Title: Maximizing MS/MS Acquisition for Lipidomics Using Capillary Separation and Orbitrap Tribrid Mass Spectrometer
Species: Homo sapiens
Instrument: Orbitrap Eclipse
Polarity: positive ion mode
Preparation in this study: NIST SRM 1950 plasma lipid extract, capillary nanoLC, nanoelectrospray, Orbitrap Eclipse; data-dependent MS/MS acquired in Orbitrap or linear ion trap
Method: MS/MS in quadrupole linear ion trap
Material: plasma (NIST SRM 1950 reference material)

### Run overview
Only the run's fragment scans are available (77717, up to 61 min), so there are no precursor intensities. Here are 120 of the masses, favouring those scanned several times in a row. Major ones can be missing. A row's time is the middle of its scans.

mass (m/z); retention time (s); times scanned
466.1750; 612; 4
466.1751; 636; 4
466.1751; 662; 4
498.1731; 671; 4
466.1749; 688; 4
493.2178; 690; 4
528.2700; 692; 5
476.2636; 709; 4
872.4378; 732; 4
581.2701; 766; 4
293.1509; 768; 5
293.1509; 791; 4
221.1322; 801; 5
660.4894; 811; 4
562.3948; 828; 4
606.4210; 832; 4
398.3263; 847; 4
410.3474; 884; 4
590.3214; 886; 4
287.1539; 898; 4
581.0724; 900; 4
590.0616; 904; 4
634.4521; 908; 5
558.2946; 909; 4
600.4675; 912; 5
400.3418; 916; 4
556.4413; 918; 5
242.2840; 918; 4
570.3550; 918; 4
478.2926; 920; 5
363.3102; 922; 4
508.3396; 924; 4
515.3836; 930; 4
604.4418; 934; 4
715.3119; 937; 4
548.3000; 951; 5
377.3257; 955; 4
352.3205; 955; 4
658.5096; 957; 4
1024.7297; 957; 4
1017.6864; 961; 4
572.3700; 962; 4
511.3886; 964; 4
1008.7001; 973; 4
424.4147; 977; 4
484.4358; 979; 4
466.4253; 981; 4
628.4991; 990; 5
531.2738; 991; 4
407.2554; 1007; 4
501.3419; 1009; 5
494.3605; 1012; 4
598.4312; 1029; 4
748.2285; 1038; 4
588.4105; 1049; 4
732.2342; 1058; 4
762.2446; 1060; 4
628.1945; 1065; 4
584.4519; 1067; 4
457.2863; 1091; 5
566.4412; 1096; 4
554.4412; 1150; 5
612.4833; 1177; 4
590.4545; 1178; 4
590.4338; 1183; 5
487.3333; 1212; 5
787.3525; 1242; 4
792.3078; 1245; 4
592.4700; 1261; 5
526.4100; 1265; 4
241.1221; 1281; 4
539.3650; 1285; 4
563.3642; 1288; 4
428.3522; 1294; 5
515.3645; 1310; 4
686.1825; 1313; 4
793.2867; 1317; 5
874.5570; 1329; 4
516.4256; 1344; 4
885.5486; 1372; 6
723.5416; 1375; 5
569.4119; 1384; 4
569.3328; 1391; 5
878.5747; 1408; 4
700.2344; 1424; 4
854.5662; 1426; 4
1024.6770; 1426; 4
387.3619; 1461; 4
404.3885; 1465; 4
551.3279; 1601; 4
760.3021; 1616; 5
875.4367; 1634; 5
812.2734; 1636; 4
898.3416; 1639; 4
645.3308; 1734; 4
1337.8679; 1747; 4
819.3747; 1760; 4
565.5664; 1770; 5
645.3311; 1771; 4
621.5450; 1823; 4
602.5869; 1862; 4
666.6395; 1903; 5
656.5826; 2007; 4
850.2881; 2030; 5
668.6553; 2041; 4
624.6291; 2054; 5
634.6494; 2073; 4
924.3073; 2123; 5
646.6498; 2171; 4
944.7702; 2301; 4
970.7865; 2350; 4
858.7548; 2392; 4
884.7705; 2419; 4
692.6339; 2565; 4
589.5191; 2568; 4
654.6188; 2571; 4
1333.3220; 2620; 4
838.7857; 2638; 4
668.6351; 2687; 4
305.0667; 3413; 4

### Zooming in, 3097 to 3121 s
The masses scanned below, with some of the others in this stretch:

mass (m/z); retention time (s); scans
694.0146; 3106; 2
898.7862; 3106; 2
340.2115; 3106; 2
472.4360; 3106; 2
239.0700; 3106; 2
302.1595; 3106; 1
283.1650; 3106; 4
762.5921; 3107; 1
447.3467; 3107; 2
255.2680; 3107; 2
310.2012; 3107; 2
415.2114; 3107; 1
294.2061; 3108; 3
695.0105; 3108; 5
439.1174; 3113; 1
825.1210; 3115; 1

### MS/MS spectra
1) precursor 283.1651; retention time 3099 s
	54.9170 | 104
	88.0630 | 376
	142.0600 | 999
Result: Best ion formula, uncertain: C14H23N2O4+. A better scan would help confirm this. Some main peaks are unassigned, so the spectrum may be mixed.

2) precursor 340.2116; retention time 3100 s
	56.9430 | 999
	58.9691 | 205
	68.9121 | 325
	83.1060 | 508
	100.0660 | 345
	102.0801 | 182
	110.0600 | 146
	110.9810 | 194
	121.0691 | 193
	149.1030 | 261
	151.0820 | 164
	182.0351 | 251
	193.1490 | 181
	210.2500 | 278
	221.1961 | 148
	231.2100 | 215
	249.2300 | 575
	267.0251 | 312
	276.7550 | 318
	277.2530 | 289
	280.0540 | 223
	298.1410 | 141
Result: Formula: undetermined. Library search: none.

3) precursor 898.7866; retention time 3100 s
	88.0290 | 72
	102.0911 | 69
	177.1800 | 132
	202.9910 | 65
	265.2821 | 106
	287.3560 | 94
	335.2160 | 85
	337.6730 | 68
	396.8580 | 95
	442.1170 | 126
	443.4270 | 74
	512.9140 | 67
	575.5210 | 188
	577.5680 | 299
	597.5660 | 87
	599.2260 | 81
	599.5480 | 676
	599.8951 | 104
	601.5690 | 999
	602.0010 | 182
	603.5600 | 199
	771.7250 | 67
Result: Best ion formula, uncertain: C57H104NO6+.

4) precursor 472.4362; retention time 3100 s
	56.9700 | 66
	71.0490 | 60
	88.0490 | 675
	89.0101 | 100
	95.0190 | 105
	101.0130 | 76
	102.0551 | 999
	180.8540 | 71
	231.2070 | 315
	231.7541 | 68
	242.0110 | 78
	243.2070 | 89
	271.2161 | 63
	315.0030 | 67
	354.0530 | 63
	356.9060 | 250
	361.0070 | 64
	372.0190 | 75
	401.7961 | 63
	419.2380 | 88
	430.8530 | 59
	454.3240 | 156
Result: Best ion formula, uncertain: C28H58NO4+.

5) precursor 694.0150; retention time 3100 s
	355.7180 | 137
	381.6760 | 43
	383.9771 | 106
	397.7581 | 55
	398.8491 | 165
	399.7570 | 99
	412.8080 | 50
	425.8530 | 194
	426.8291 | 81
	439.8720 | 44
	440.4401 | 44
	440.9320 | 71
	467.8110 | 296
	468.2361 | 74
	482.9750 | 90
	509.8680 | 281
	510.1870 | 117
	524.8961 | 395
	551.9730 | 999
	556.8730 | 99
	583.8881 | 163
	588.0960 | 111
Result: Reads as inorganic or metal-containing ion.

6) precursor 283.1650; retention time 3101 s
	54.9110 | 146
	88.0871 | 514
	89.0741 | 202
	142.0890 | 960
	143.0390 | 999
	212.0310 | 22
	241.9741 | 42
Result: Best ion formula, uncertain: C14H23N2O4+. A better scan would help confirm this. Some main peaks are unassigned, so the spectrum may be mixed.

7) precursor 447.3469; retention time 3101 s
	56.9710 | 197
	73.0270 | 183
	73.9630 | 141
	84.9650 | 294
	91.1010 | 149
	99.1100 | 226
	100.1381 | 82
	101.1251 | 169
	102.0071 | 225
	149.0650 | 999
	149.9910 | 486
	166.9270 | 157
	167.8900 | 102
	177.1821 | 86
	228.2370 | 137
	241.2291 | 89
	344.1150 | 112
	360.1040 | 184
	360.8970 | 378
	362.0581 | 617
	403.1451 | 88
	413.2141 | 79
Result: Best ion formula, uncertain: C28H47O4+. Some main peaks are unassigned, so the spectrum may be mixed.

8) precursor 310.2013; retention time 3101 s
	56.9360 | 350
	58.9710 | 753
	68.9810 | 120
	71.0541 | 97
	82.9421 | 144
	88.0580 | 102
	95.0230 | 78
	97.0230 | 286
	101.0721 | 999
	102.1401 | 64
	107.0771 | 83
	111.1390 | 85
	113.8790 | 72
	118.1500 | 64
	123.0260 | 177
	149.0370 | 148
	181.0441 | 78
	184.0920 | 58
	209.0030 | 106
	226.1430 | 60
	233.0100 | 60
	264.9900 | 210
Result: Best ion formula, uncertain: C17H28NO4+. Some main peaks are unassigned, so the spectrum may be mixed.

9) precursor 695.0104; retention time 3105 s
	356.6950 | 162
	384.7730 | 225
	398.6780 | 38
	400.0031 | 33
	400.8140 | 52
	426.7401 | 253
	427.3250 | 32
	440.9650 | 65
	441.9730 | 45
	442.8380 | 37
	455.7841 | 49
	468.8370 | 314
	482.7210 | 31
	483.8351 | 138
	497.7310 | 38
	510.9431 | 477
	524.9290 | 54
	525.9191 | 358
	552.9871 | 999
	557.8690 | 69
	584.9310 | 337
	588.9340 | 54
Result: Reads as inorganic or metal-containing ion.

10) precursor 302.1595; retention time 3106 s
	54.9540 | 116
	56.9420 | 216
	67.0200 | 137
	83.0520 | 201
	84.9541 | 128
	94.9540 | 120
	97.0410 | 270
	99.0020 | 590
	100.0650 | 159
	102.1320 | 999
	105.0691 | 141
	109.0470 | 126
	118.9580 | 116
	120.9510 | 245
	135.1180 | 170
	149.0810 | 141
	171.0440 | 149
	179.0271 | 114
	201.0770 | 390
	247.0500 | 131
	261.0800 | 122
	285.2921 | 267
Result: Ion formula C14H24NO6+; adduct and structure open. A better scan would help confirm this. Some main peaks are unassigned, so the spectrum may be mixed.

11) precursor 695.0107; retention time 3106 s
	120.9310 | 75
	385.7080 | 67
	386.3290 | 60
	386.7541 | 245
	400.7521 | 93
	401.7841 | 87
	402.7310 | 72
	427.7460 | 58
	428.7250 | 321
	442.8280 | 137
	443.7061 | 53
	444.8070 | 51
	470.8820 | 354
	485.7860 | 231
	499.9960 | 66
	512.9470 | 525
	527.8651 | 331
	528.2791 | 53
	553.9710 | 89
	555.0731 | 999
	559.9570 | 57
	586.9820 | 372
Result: Reads as inorganic or metal-containing ion.

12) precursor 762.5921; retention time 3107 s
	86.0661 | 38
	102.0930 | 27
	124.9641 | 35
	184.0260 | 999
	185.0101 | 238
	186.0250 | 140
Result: Best ion formula, uncertain: C42H83NO8P+. What was isolated is the M+2 isotope of that ion.

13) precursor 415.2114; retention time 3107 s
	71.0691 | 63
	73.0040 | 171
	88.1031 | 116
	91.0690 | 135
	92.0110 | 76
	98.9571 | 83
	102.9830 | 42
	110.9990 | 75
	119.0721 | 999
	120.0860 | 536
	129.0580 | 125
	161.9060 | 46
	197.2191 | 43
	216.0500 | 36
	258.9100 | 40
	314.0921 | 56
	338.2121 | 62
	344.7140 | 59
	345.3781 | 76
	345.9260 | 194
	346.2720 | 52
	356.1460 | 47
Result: Best ion formula, uncertain: C24H31O6+. A better scan would help confirm this. Some main peaks are unassigned, so the spectrum may be mixed.

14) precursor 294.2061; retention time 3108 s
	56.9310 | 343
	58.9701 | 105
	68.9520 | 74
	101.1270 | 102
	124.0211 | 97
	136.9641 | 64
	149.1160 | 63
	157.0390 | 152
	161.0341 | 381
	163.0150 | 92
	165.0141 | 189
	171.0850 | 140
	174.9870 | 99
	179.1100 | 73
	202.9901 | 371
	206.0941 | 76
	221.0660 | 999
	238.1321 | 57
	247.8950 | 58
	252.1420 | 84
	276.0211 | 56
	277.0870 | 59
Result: Best ion formula, uncertain: C17H28NO3+. Some main peaks are unassigned, so the spectrum may be mixed.

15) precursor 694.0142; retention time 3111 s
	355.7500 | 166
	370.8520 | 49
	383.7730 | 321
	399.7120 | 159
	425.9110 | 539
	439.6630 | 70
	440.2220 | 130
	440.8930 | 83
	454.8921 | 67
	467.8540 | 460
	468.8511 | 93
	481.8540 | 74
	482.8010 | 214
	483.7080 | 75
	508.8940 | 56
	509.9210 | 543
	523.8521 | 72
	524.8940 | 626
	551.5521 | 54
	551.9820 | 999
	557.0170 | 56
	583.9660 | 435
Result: Reads as inorganic or metal-containing ion.

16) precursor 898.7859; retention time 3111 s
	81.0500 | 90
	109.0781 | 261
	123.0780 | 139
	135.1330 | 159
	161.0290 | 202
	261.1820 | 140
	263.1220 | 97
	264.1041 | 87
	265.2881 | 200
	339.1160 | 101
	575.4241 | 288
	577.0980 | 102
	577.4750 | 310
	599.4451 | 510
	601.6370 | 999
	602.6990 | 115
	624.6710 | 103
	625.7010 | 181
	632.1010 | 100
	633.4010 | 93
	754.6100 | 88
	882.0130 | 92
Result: Best ion formula, uncertain: C57H104NO6+.

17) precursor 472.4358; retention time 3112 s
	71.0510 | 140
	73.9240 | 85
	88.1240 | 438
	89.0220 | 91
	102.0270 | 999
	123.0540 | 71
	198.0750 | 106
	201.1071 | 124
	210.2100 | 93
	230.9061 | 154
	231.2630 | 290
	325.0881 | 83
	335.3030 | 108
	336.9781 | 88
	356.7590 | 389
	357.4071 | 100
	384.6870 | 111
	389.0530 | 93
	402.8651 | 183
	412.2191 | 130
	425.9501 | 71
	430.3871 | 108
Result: Best ion formula, uncertain: C28H58NO4+. Some main peaks are unassigned, so the spectrum may be mixed.

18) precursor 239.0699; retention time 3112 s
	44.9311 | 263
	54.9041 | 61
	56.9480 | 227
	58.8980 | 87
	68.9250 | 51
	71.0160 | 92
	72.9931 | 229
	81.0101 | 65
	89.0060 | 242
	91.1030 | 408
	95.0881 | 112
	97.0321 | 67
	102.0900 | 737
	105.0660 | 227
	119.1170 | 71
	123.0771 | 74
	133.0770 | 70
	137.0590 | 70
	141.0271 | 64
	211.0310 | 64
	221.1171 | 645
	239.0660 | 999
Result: Formula: undetermined. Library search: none.

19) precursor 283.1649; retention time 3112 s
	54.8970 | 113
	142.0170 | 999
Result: Best ion formula, uncertain: C14H23N2O4+. A better scan would help confirm this.

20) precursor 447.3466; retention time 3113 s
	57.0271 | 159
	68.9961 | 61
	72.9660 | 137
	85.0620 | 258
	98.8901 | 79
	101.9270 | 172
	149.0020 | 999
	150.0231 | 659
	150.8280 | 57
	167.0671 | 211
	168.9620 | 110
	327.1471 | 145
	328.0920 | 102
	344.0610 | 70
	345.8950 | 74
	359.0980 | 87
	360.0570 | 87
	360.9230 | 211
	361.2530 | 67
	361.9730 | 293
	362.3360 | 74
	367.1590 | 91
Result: Best ion formula, uncertain: C28H47O4+. Some main peaks are unassigned, so the spectrum may be mixed.

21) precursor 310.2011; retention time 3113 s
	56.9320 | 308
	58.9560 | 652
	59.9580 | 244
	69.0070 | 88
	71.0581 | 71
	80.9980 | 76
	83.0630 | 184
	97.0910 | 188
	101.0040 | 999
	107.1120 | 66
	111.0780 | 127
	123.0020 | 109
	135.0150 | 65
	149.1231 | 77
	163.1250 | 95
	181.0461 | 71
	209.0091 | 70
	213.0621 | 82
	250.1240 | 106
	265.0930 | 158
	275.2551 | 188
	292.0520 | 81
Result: Best ion formula, uncertain: C17H28NO4+. Some main peaks are unassigned, so the spectrum may be mixed.

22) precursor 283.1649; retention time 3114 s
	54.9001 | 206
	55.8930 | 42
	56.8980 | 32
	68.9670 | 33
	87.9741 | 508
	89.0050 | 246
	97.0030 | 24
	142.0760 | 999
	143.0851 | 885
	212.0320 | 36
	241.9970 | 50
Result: Best ion formula, uncertain: C14H23N2O4+. A better scan would help confirm this. Some main peaks are unassigned, so the spectrum may be mixed.

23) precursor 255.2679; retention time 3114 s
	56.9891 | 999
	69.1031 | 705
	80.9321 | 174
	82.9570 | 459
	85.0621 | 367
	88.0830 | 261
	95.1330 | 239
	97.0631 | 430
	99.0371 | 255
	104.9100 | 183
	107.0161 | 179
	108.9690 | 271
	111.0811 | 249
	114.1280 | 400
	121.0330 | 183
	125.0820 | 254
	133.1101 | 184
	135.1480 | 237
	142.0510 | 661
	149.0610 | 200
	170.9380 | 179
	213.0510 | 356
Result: Formula: undetermined. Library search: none.

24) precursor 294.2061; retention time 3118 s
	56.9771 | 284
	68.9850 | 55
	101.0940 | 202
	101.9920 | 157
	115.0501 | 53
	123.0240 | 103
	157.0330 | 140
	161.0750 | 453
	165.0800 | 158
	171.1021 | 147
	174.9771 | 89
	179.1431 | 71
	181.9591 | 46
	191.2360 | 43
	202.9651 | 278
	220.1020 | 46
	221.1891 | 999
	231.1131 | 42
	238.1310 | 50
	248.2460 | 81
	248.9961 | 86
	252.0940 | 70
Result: Best ion formula, uncertain: C17H28NO3+.

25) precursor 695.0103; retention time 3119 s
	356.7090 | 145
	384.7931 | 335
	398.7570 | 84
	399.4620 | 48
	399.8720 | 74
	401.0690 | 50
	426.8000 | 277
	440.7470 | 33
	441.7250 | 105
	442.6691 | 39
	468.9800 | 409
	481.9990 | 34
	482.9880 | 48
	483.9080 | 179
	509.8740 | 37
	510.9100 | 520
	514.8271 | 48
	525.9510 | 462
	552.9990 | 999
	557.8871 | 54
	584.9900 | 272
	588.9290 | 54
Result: Reads as inorganic or metal-containing ion.

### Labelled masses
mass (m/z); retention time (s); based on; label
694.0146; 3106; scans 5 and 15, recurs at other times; probably an inorganic or metal-containing ion (perhaps background, or a peak's tail)
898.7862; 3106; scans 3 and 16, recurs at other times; tentatively C57H104NO6+ (perhaps background, or a peak's tail)
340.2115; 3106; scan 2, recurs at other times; unassigned (perhaps background, or a peak's tail)
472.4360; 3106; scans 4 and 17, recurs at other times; tentatively C28H58NO4+ (perhaps background, or a peak's tail)
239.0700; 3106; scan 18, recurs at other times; unassigned (perhaps background, or a peak's tail)
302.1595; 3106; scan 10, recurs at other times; probably C14H24NO6+ (the spectrum may be mixed) (perhaps background, or a peak's tail)
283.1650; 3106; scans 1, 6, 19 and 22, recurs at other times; tentatively C14H23N2O4+ (the spectrum may be mixed) (perhaps background, or a peak's tail)
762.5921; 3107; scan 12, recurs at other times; perhaps an isotope peak of C42H83NO8P+ (perhaps background, or a peak's tail)
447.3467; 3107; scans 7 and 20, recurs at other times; tentatively C28H47O4+ (the spectrum may be mixed) (perhaps background, or a peak's tail)
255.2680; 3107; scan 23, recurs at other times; unassigned (perhaps background, or a peak's tail)
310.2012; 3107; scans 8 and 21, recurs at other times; tentatively C17H28NO4+ (the spectrum may be mixed) (perhaps background, or a peak's tail)
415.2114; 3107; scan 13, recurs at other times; tentatively C24H31O6+ (the spectrum may be mixed) (perhaps background, or a peak's tail)
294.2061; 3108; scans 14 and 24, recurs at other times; tentatively C17H28NO3+ (the spectrum may be mixed) (perhaps background, or a peak's tail)
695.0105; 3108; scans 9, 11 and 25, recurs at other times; probably an inorganic or metal-containing ion (perhaps background, or a peak's tail)
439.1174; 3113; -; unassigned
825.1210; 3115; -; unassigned